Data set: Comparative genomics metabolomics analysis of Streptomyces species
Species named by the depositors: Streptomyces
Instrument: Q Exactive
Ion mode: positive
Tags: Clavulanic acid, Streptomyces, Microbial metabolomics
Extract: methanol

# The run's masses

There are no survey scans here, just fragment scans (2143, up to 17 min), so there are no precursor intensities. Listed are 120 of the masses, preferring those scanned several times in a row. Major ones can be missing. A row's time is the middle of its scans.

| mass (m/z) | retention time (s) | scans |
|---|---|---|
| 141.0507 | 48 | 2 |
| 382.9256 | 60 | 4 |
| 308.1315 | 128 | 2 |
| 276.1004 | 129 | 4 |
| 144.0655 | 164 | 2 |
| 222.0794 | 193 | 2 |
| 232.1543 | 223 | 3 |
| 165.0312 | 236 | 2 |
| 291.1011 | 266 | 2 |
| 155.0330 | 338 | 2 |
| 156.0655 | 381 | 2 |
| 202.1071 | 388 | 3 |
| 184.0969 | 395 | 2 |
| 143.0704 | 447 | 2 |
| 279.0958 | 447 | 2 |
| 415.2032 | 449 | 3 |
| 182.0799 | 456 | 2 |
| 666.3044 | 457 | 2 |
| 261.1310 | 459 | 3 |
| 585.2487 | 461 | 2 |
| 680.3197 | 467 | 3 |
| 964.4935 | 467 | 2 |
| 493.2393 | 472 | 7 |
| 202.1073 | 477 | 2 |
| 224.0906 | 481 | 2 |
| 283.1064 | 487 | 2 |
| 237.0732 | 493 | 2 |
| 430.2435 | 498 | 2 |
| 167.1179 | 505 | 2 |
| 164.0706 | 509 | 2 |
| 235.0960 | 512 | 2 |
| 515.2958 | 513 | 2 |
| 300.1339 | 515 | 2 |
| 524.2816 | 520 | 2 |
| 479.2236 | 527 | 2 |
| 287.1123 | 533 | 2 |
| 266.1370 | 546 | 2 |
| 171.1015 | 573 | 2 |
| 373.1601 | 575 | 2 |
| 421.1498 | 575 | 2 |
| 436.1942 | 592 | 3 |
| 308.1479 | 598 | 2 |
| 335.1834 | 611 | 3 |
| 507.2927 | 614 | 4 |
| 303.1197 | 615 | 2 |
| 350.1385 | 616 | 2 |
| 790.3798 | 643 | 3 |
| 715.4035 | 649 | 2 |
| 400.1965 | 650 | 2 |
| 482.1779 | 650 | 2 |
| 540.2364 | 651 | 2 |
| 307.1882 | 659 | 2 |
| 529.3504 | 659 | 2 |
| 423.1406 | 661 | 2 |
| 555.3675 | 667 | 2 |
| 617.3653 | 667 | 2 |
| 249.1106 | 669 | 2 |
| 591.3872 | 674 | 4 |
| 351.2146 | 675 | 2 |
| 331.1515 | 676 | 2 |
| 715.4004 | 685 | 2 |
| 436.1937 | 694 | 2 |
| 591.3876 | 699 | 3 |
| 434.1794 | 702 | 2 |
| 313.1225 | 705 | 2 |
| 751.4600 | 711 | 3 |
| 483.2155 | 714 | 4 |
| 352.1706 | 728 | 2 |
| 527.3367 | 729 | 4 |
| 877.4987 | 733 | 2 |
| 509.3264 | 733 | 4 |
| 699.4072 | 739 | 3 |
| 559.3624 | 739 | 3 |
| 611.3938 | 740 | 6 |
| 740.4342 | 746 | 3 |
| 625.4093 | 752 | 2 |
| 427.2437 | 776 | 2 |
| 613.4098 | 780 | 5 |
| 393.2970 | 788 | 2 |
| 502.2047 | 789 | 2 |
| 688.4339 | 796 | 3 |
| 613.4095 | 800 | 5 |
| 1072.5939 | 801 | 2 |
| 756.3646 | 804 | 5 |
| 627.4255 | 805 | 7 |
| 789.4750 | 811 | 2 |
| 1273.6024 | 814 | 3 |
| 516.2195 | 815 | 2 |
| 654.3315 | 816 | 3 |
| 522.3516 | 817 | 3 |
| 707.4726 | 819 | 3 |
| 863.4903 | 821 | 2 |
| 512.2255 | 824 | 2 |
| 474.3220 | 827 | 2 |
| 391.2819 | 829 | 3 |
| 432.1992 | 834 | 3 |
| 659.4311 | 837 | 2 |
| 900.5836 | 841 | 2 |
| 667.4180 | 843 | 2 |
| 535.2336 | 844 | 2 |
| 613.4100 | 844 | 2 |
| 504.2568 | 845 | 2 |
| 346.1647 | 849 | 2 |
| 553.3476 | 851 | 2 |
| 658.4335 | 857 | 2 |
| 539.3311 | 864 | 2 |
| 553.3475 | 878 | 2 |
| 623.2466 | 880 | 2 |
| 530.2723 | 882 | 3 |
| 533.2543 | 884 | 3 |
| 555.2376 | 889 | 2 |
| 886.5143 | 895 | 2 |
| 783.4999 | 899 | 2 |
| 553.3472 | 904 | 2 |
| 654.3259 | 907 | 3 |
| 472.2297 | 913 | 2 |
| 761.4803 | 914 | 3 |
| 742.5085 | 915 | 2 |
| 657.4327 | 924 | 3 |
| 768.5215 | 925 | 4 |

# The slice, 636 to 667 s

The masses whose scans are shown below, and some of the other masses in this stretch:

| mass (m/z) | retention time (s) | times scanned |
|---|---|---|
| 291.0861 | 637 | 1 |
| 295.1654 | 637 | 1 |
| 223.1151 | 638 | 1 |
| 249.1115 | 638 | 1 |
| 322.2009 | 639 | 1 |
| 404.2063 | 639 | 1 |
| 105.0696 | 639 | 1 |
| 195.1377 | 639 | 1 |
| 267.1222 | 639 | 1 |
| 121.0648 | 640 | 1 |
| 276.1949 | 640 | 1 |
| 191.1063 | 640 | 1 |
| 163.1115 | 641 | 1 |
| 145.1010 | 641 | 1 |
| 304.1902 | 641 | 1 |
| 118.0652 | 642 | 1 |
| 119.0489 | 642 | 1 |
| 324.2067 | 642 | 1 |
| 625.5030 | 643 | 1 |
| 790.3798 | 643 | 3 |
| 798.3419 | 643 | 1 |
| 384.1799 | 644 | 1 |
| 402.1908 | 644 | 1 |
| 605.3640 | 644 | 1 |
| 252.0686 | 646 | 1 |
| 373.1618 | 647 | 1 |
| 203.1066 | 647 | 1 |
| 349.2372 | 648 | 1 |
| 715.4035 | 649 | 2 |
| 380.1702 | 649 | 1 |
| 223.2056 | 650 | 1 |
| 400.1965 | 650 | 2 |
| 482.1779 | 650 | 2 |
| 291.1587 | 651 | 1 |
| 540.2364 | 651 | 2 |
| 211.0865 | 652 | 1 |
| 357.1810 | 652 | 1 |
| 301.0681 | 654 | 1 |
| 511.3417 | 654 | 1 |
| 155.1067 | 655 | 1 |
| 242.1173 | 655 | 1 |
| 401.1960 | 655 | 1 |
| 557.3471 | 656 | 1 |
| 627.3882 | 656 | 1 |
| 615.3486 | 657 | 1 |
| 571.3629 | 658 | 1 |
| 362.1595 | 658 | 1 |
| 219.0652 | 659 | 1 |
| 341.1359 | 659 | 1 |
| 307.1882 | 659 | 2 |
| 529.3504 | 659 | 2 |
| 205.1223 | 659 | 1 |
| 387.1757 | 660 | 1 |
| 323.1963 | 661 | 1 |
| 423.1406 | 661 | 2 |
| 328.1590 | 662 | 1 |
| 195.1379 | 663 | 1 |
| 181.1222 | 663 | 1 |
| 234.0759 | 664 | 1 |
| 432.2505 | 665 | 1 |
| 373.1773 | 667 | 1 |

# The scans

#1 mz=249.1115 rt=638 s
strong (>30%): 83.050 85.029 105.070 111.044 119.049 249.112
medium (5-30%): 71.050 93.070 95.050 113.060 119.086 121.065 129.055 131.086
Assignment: Ion formula C14H17O4+; adduct and structure open.
Peak assignments:
  249.112: precursor
  131.086: C10H11+
  129.055: C6H9O3+
  121.065: C8H9O+
  119.086: C9H11+
  119.049: C8H7O+
  113.060: C6H9O2+
  111.044: C6H7O2+
  105.070: C8H9+
  95.050: C6H7O+
  93.070: C7H9+
  85.029: C4H5O2+
  83.050: C5H7O+
  71.050: C4H7O+
Candidates for C14H16O4 [M+H]+, with the chance of each:
  Cc1ccc(C2OCC3OC=CC(O)C3O2)cc1, p=10%
  not listed, p=90%

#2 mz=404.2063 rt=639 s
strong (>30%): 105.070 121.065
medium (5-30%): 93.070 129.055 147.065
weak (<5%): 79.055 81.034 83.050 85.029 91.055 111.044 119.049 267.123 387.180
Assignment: Likely formula C22H26O6 ([M+NH4]+, ion C22H30NO6+).
Peak assignments:
  147.065: C6H11O4+
  129.055: C6H9O3+
  121.065: C8H9O+
  105.070: C8H9+
  93.070: C7H9+
Candidates for C22H26O6 [M+NH4]+, with the chance of each:
  Cc1ccc(C2OC3COC(c4ccc(C)cc4)OC3C(C(O)CO)O2)cc1, p=47%
  Cc1ccc(C2OCC(C(O)C(O)C3COC(c4ccc(C)cc4)O3)O2)cc1, p=9%
  Cc1ccccc1C1OC2COC(c3ccccc3C)OC2C(C(O)CO)O1, p=4%
  Cc1ccc(C2OCC(C3OC(c4ccc(C)cc4)OC3C(O)CO)O2)cc1, p=3%
  not listed, p=37%

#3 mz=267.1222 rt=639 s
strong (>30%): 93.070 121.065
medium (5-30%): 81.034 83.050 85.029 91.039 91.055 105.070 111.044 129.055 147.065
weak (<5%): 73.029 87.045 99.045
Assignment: Ion formula C14H19O5+; adduct and structure open.
Peak assignments:
  147.065: C6H11O4+
  129.055: C6H9O3+
  121.065: C8H9O+
  111.044: C6H7O2+
  105.070: C8H9+
  99.045: C5H7O2+
  93.070: C7H9+
  91.055: C7H7+
  91.039: C3H7O3+
  85.029: C4H5O2+
  83.050: C5H7O+
  81.034: C5H5O+
Candidates for C14H20O6 [M+H-H2O]+, with the chance of each:
  Cc1ccc(C2OC(CO)C(O)C(C(O)CO)O2)cc1, p=6%
  Cc1ccc(C2OCC(O)C(C(O)C(O)CO)O2)cc1, p=6%
  not listed, p=88%

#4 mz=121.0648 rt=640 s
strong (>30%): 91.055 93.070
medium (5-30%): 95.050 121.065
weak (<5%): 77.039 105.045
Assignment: Ion formula C8H9O+; adduct and structure open.
Peak assignments:
  121.065: precursor
  95.050: C6H7O+
  93.070: C7H9+
  91.055: C7H7+

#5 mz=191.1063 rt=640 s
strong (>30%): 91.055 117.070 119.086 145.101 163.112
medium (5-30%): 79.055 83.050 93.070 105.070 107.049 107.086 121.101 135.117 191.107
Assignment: Ion formula C12H15O2+; adduct and structure open.
Peak assignments:
  191.107: precursor
  163.112: C11H15O+
  145.101: C11H13+
  135.117: C10H15+
  121.101: C9H13+
  119.086: C9H11+
  117.070: C9H9+
  107.086: C8H11+
  107.049: C7H7O+
  105.070: C8H9+
  93.070: C7H9+
  91.055: C7H7+
  83.050: C5H7O+
  79.055: C6H7+

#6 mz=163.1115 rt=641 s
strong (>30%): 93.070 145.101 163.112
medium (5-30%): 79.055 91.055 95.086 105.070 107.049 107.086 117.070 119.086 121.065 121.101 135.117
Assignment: Level 3: related to the [M+H-2H2O]+ ion of Dihydrojasmonic Acid, CCCCCC1C(=O)CCC1CC(=O)O, with -CH2 (-14.0157 Da). (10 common, 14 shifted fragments) Ion formula C11H15O+. The scaffold is a hypothesis.
Peak assignments:
  163.112: precursor
  145.101: C11H13+
  135.117: C10H15+
  121.101: C9H13+
  121.065: C8H9O+
  119.086: C9H11+
  117.070: C9H9+
  107.086: C8H11+
  107.049: C7H7O+
  105.070: C8H9+
  95.086: C7H11+
  93.070: C7H9+
  91.055: C7H7+
  79.055: C6H7+

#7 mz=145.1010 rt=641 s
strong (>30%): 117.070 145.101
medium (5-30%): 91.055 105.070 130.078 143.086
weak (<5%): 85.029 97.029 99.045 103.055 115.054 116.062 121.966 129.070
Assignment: Ion formula C11H13+; adduct and structure open. Possibly formed in the source.
Peak assignments:
  145.101: precursor
  130.078: C10H10+•
  117.070: C9H9+
  115.054: C9H7+
  105.070: C8H9+
  91.055: C7H7+

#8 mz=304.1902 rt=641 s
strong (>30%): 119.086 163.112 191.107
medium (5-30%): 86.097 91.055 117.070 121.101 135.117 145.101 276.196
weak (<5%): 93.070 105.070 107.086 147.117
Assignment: [M+H-H2O]+ of C18H27NO4; probably CFA-L-isoleucine, CCC1C=C(C(=O)NC(C(=O)O)C(C)CC)C2CCC(=O)C2C1 or a near isomer.
Peak assignments:
  276.196: C17H26NO2+
  191.107: C12H15O2+
  163.112: C11H15O+
  147.117: C11H15+
  145.101: C11H13+
  135.117: C10H15+
  121.101: C9H13+
  119.086: C9H11+
  117.070: C9H9+
  105.070: C8H9+
  91.055: C7H7+
  86.097: C5H12N+
Candidates for C18H27NO4 [M+H-H2O]+, with the chance of each:
  CFA-L-isoleucine, CCC1C=C(C(=O)NC(C(=O)O)C(C)CC)C2CCC(=O)C2C1, p=45%
  not listed, p=55%

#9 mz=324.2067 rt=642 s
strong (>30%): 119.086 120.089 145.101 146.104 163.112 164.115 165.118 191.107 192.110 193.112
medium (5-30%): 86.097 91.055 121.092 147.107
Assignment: Low-mass fragments fit 145.101 C11H13+, 119.086 C9H11+, 91.055 C7H7+, 86.097 C5H12N+. Possible markers: 91.055 (benzyl or tropylium), 86.097 (leucine or isoleucine immonium). No formula scored well. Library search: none.

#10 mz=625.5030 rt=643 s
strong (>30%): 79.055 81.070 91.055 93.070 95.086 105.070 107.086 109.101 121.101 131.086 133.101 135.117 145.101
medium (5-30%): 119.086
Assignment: Ion formula probably C37H69O7+.
Peak assignments:
  145.101: C11H13+
  135.117: C10H15+
  133.101: C10H13+
  131.086: C10H11+
  121.101: C9H13+
  119.086: C9H11+
  109.101: C8H13+
  107.086: C8H11+
  105.070: C8H9+
  95.086: C7H11+
  93.070: C7H9+
  91.055: C7H7+
  81.070: C6H9+
  79.055: C6H7+

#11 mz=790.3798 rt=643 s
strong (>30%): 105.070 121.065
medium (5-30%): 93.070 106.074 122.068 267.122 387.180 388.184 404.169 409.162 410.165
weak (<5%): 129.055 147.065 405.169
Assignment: Elutes with scan 2, and together they fit one molecule, C22H26O6, as [M+NH4]+ there and [2M+NH4]+ here. The ion is then C44H56NO12+.
Peak assignments:
  410.165: C16H28NO11+
  387.180: C22H27O6+
  267.122: C14H19O5+
  147.065: C6H11O4+
  129.055: C6H9O3+
  121.065: C8H9O+
  105.070: C8H9+
  93.070: C7H9+

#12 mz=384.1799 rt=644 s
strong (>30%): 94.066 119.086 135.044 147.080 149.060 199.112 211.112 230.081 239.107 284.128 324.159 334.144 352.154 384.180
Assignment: Likely formula C22H25NO5 ([M+H]+, ion C22H26NO5+).
Peak assignments:
  384.180: precursor
  352.154: C21H22NO4+
  334.144: C21H20NO3+
  324.159: C20H22NO3+
  284.128: C17H18NO3+
  239.107: C16H15O2+
  230.081: C13H12NO3+
  211.112: C15H15O+
  199.112: C14H15O+
  149.060: C9H9O2+
  147.080: C10H11O+
  135.044: C8H7O2+
  119.086: C9H11+
  94.066: C6H8N+

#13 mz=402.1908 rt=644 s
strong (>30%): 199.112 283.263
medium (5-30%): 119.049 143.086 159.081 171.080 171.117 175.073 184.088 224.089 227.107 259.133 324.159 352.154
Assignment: Ion formula probably C22H28NO6+.
Peak assignments:
  352.154: C21H22NO4+
  324.159: C20H22NO3+
  259.133: C16H19O3+
  227.107: C15H15O2+
  199.112: C14H15O+
  184.088: C13H12O+•
  171.117: C13H15+
  171.080: C12H11O+
  159.081: C11H11O+
  143.086: C11H11+
  119.049: C8H7O+

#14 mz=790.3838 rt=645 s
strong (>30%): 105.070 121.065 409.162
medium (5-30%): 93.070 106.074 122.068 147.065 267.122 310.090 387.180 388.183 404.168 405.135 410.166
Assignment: Appears at about the same time as scan 2, and together they fit one molecule, C22H26O6, as [M+NH4]+ there and [2M+NH4]+ here. Without that clue: Low-mass fragments fit 121.065 C8H9O+, 105.070 C8H9+, 93.070 C7H9+. No formula scored well. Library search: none.

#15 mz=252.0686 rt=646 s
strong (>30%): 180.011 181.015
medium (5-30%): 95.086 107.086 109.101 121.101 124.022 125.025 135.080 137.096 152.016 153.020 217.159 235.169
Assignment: Low-mass fragments fit 137.096 C9H13O+, 135.080 C9H11O+, 121.101 C9H13+, 109.101 C8H13+, 107.086 C8H11+, 95.086 C7H11+. No formula scored well. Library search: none.

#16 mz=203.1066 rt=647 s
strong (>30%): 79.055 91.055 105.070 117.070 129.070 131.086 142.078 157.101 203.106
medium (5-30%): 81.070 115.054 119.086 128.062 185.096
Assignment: Ion formula C13H15O2+; adduct and structure open.
Peak assignments:
  203.106: precursor
  185.096: C13H13O+
  157.101: C12H13+
  142.078: C11H10+•
  131.086: C10H11+
  129.070: C10H9+
  128.062: C10H8+•
  119.086: C9H11+
  117.070: C9H9+
  115.054: C9H7+
  105.070: C8H9+
  91.055: C7H7+
  81.070: C6H9+
  79.055: C6H7+

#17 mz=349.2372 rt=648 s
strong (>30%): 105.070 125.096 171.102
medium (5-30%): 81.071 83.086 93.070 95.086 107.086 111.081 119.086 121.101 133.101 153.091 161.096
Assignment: Likely formula C21H32O4 ([M+H]+, ion C21H33O4+).
Peak assignments:
  171.102: C9H15O3+
  161.096: C11H13O+
  153.091: C9H13O2+
  133.101: C10H13+
  125.096: C8H13O+
  121.101: C9H13+
  119.086: C9H11+
  111.081: C7H11O+
  107.086: C8H11+
  105.070: C8H9+
  95.086: C7H11+
  93.070: C7H9+
  83.086: C6H11+
  81.071: C6H9+
Candidates for C21H32O4 [M+H]+, with the chance of each:
  Alfadolone, CC12CC(=O)C3C(CCC4CC(O)CCC43C)C1CCC2C(=O)CO, p=26%
  COC(=O)C1CC23CCC4C(C)(C(=O)O)CCCC4(C)C2CCC1C3, p=4%
  CC1(C)C(=O)C23CCC4C(C)(C(=O)O)CCCC4(C)C2C(O)CC1C3, p=3%
  not listed, p=67%

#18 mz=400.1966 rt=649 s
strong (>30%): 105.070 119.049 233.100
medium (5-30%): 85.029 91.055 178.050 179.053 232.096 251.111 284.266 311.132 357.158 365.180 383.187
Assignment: Low-mass fragments fit 105.070 C8H9+, 91.055 C7H7+, 85.029 C4H5O2+. No formula scored well. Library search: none.

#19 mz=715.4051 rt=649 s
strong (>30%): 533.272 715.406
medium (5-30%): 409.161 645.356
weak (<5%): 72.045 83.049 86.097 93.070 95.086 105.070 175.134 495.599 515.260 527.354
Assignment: Ion formula probably C38H60NaO11+. A better scan would help confirm this.
Peak assignments:
  715.406: precursor
  533.272: C27H42NaO9+

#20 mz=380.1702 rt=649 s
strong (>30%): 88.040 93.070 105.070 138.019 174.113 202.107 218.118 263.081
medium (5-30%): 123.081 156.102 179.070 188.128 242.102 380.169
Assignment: Likely formula C19H25NO7 ([M+H]+, ion C19H26NO7+).
Peak assignments:
  380.169: precursor
  242.102: C11H16NO5+
  218.118: C13H16NO2+
  202.107: C9H16NO4+
  188.128: C9H18NO3+
  179.070: C10H11O3+
  174.113: C8H16NO3+
  156.102: C8H14NO2+
  138.019: C6H4NO3+
  123.081: C8H11O+
  105.070: C8H9+
  93.070: C7H9+
  88.040: C3H6NO2+

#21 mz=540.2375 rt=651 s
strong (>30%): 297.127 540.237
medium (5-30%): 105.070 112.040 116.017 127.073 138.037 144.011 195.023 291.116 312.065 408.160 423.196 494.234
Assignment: Likely formula C25H37N3O8S ([M+H]+, ion C25H38N3O8S+).
Peak assignments:
  540.237: precursor
  494.234: C24H36N3O6S+
  423.196: C21H31N2O5S+
  408.160: C19H26N3O5S+
  312.065: C12H14N3O5S+
  144.011: C5H6NO2S+
  138.037: C7H8NS+
  116.017: C4H6NOS+
  112.040: C5H6NO2+
  105.070: C8H9+

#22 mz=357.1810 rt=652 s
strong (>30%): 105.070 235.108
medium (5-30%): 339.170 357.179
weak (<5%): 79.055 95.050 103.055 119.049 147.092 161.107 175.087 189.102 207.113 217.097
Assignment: Likely formula C20H24N2O4 ([M+H]+, ion C20H25N2O4+).
Peak assignments:
  357.179: precursor
  339.170: C20H23N2O3+
  235.108: C12H15N2O3+
  217.097: C12H13N2O2+
  207.113: C11H15N2O2+
  161.107: C10H13N2+
  105.070: C8H9+

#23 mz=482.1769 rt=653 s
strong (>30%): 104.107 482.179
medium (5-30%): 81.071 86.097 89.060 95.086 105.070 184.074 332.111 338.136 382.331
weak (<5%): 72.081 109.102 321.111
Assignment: Low-mass fragments fit 109.102 C8H13+, 105.070 C8H9+, 104.107 C5H14NO+, 95.086 C7H11+, 89.060 C4H9O2+, 86.097 C5H12N+, 81.071 C6H9+, 72.081 C4H10N+. Possible markers: 104.107 (choline), 89.060 (polyethylene glycol unit). Tentative formulas, best first: C21H28N3O10+ 0.22. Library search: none.

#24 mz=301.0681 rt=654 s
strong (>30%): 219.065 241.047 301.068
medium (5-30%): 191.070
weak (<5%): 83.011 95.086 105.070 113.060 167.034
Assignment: Likely formula C14H14O6 ([M+Na]+, ion C14H14NaO6+).
Peak assignments:
  301.068: precursor
  241.047: C12H10NaO4+
  219.065: C12H11O4+
  191.070: C11H11O3+
  83.011: C2H4NaO2+

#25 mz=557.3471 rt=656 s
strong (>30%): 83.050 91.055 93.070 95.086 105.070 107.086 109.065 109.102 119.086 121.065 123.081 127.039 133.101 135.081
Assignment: Level 3: related to the [M+H]+ ion of Alisol C monoacetate, CC(=O)OC(CC(C)C1=C2CC(O)C3C4(C)CCC(=O)C(C)(C)C4CCC3(C)C2(C)CC1=O)C1OC1(C)C, with +CO (+27.9949 Da). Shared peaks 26, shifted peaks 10. So [M+H]+ of C33H48O7. The scaffold is a hypothesis.
Peak assignments:
  135.081: C9H11O+
  133.101: C10H13+
  127.039: C6H7O3+
  123.081: C8H11O+
  121.065: C8H9O+
  119.086: C9H11+
  109.102: C8H13+
  109.065: C7H9O+
  107.086: C8H11+
  105.070: C8H9+
  95.086: C7H11+
  93.070: C7H9+
  91.055: C7H7+
  83.050: C5H7O+

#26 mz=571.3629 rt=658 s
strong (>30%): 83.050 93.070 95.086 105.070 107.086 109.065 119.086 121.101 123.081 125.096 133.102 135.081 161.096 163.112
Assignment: Likely formula C34H50O7 ([M+H]+, ion C34H51O7+).
Peak assignments:
  163.112: C11H15O+
  161.096: C11H13O+
  135.081: C9H11O+
  133.102: C10H13+
  125.096: C8H13O+
  123.081: C8H11O+
  121.101: C9H13+
  119.086: C9H11+
  109.065: C7H9O+
  107.086: C8H11+
  105.070: C8H9+
  95.086: C7H11+
  93.070: C7H9+
  83.050: C5H7O+
Candidates for C34H50O7 [M+H]+, with the chance of each:
  carbenoxolone, CC1(C(=O)O)CCC2(C)CCC3(C)C(=CC(=O)C4C5(C)CCC(OC(=O)CCC(=O)O)C(C)(C)C5CCC43C)C2C1, p=19%
  not listed, p=81%

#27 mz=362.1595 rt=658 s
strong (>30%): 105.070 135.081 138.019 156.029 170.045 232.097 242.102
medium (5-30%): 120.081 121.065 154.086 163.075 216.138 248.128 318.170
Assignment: Likely formula C19H23NO6 ([M+H]+, ion C19H24NO6+).
Peak assignments:
  318.170: C18H24NO4+
  248.128: C14H18NO3+
  242.102: C11H16NO5+
  232.097: C13H14NO3+
  216.138: C14H18NO+
  170.045: C7H8NO4+
  163.075: C10H11O2+
  156.029: C6H6NO4+
  154.086: C8H12NO2+
  138.019: C6H4NO3+
  135.081: C9H11O+
  121.065: C8H9O+
  120.081: C8H10N+
  105.070: C8H9+

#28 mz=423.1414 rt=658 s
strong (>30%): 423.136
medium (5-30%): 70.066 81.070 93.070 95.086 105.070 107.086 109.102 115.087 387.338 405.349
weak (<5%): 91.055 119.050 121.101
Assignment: Low-mass fragments fit 121.101 C9H13+, 115.087 C5H11N2O+, 109.102 C8H13+, 107.086 C8H11+, 105.070 C8H9+, 95.086 C7H11+, 93.070 C7H9+, 91.055 C7H7+, 81.070 C6H9+, 70.066 C4H8N+. Possible markers: 91.055 (benzyl or tropylium), 70.066 (proline immonium). No formula scored well. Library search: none.

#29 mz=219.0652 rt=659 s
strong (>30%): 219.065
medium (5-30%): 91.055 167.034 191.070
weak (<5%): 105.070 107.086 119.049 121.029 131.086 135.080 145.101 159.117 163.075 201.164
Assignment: Ion formula C12H11O4+; adduct and structure open.
Peak assignments:
  219.065: precursor
  191.070: C11H11O3+
  167.034: C8H7O4+
  163.075: C10H11O2+
  135.080: C9H11O+
  131.086: C10H11+
  121.029: C7H5O2+
  119.049: C8H7O+
  105.070: C8H9+
  91.055: C7H7+

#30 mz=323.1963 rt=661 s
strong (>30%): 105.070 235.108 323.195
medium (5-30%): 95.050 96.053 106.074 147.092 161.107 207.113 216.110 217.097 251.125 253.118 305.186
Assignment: Ion C17H27N2O4+; neutral C17H26N2O4, RDBE 6; structure open.
Peak assignments:
  323.195: precursor
  305.186: C17H25N2O3+
  253.118: C12H17N2O4+
  235.108: C12H15N2O3+
  207.113: C11H15N2O2+
  161.107: C10H13N2+
  147.092: C9H11N2+
  105.070: C8H9+
  95.050: C6H7O+

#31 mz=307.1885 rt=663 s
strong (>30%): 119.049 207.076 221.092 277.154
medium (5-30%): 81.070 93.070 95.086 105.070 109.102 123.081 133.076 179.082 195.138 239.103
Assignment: Low-mass fragments fit 133.076 C8H9N2+, 123.081 C8H11O+, 109.102 C8H13+, 105.070 C8H9+, 95.086 C7H11+, 93.070 C7H9+, 81.070 C6H9+. No formula scored well. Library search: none.

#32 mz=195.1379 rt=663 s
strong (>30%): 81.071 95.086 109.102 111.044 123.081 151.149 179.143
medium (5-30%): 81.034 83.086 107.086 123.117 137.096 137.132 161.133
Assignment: Ion formula C12H19O2+; adduct and structure open.
Peak assignments:
  151.149: C11H19+
  137.132: C10H17+
  137.096: C9H13O+
  123.117: C9H15+
  123.081: C8H11O+
  111.044: C6H7O2+
  109.102: C8H13+
  107.086: C8H11+
  95.086: C7H11+
  83.086: C6H11+
  81.071: C6H9+
  81.034: C5H5O+

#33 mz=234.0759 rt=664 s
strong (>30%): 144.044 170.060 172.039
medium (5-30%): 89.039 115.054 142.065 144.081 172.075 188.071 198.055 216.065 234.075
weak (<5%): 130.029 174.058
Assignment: Likely formula C12H11NO4 ([M+H]+, ion C12H12NO4+).
Peak assignments:
  234.075: precursor
  216.065: C12H10NO3+
  198.055: C12H8NO2+
  188.071: C11H10NO2+
  172.075: C11H10NO+
  172.039: C10H6NO2+
  170.060: C11H8NO+
  144.081: C10H10N+
  144.044: C9H6NO+
  142.065: C10H8N+
  115.054: C9H7+
  89.039: C7H5+
Candidates for C12H11NO4 [M+H]+, with the chance of each:
  CC(O)c1onc(-c2ccccc2)c1C(=O)O, p=26%
  not listed, p=74%

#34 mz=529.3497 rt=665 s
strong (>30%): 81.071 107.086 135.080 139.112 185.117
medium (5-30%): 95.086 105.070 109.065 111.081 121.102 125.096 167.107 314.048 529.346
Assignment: Ion formula C32H49O6+; adduct and structure open.
Peak assignments:
  185.117: C10H17O3+
  167.107: C10H15O2+
  139.112: C9H15O+
  135.080: C9H11O+
  125.096: C8H13O+
  121.102: C9H13+
  111.081: C7H11O+
  109.065: C7H9O+
  107.086: C8H11+
  105.070: C8H9+
  95.086: C7H11+
  81.071: C6H9+

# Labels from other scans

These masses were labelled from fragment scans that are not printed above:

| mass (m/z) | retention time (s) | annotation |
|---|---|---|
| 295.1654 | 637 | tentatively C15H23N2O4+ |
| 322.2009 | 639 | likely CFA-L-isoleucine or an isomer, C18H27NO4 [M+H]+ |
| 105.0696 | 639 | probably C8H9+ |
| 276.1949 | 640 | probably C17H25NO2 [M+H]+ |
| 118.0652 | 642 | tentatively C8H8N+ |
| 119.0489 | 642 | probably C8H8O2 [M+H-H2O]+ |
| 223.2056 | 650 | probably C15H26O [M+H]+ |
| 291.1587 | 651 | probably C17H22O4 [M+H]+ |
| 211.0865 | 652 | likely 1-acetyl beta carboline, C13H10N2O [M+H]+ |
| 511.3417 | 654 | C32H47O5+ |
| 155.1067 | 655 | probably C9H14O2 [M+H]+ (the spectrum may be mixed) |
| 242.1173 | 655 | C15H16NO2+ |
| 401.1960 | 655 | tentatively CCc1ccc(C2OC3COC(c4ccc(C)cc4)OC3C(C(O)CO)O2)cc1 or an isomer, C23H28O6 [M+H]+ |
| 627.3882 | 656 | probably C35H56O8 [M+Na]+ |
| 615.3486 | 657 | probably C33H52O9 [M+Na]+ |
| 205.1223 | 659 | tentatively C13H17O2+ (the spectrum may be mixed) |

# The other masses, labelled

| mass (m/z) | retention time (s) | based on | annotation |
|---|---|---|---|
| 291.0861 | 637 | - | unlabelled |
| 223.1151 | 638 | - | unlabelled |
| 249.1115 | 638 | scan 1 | C14H17O4+ |
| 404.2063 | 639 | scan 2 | probably C22H26O6 [M+NH4]+ |
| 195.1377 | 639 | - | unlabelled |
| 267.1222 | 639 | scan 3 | C14H19O5+ |
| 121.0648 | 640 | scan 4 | C8H9O+ |
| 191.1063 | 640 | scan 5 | C12H15O2+ |
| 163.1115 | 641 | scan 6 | C11H15O+ |
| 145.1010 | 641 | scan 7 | C11H13+ |
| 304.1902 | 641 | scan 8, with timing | probably [M+H-H2O]+ of the molecule that gives 322.2009 (likely CFA-L-isoleucine or an isomer) |
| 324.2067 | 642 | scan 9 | unlabelled |
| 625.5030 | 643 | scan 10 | tentatively C37H69O7+ |
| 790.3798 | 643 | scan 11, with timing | probably [2M+NH4]+ of the molecule that gives 404.2063 (C22H26O6) |
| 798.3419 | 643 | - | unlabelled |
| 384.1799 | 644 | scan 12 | probably C22H25NO5 [M+H]+ |
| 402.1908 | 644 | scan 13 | tentatively C22H28NO6+ |
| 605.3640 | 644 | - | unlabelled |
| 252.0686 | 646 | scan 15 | unlabelled |
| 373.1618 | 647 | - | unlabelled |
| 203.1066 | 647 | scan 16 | C13H15O2+ |
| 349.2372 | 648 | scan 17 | probably C21H32O4 [M+H]+ |
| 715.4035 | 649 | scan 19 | tentatively C38H60NaO11+ |
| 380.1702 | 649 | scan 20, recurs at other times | probably C19H25NO7 [M+H]+ (perhaps background, or a peak's tail) |
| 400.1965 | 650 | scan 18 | unlabelled |
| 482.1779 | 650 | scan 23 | unlabelled |
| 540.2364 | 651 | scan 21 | probably C25H37N3O8S [M+H]+ |
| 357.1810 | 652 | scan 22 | probably C20H24N2O4 [M+H]+ |
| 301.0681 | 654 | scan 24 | probably C14H14O6 [M+Na]+ |
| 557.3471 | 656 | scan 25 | probably C33H48O7 [M+H]+ |
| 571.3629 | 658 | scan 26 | probably C34H50O7 [M+H]+ |
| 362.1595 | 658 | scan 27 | probably C19H23NO6 [M+H]+ |
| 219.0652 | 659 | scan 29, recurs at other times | C12H11O4+ (perhaps background, or a peak's tail) |
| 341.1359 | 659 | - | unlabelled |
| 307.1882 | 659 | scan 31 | unlabelled |
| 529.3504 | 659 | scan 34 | C32H49O6+ |
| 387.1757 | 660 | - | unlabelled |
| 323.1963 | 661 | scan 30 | C17H27N2O4+ |
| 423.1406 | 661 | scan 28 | unlabelled |
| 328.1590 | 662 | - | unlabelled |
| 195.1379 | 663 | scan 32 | C12H19O2+ |
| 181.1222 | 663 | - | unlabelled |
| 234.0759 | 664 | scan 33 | probably C12H11NO4 [M+H]+ |
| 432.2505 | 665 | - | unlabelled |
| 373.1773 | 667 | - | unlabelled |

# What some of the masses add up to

- At 639 s, 2 masses probably come from one molecule, likely CFA-L-isoleucine or an isomer (C18H27NO4): 322.2009 [M+H]+ and 304.1902 [M+H-H2O]+.
- At 639 s, 2 masses probably come from one molecule, C22H26O6: 404.2063 [M+NH4]+ and 790.3798 [2M+NH4]+.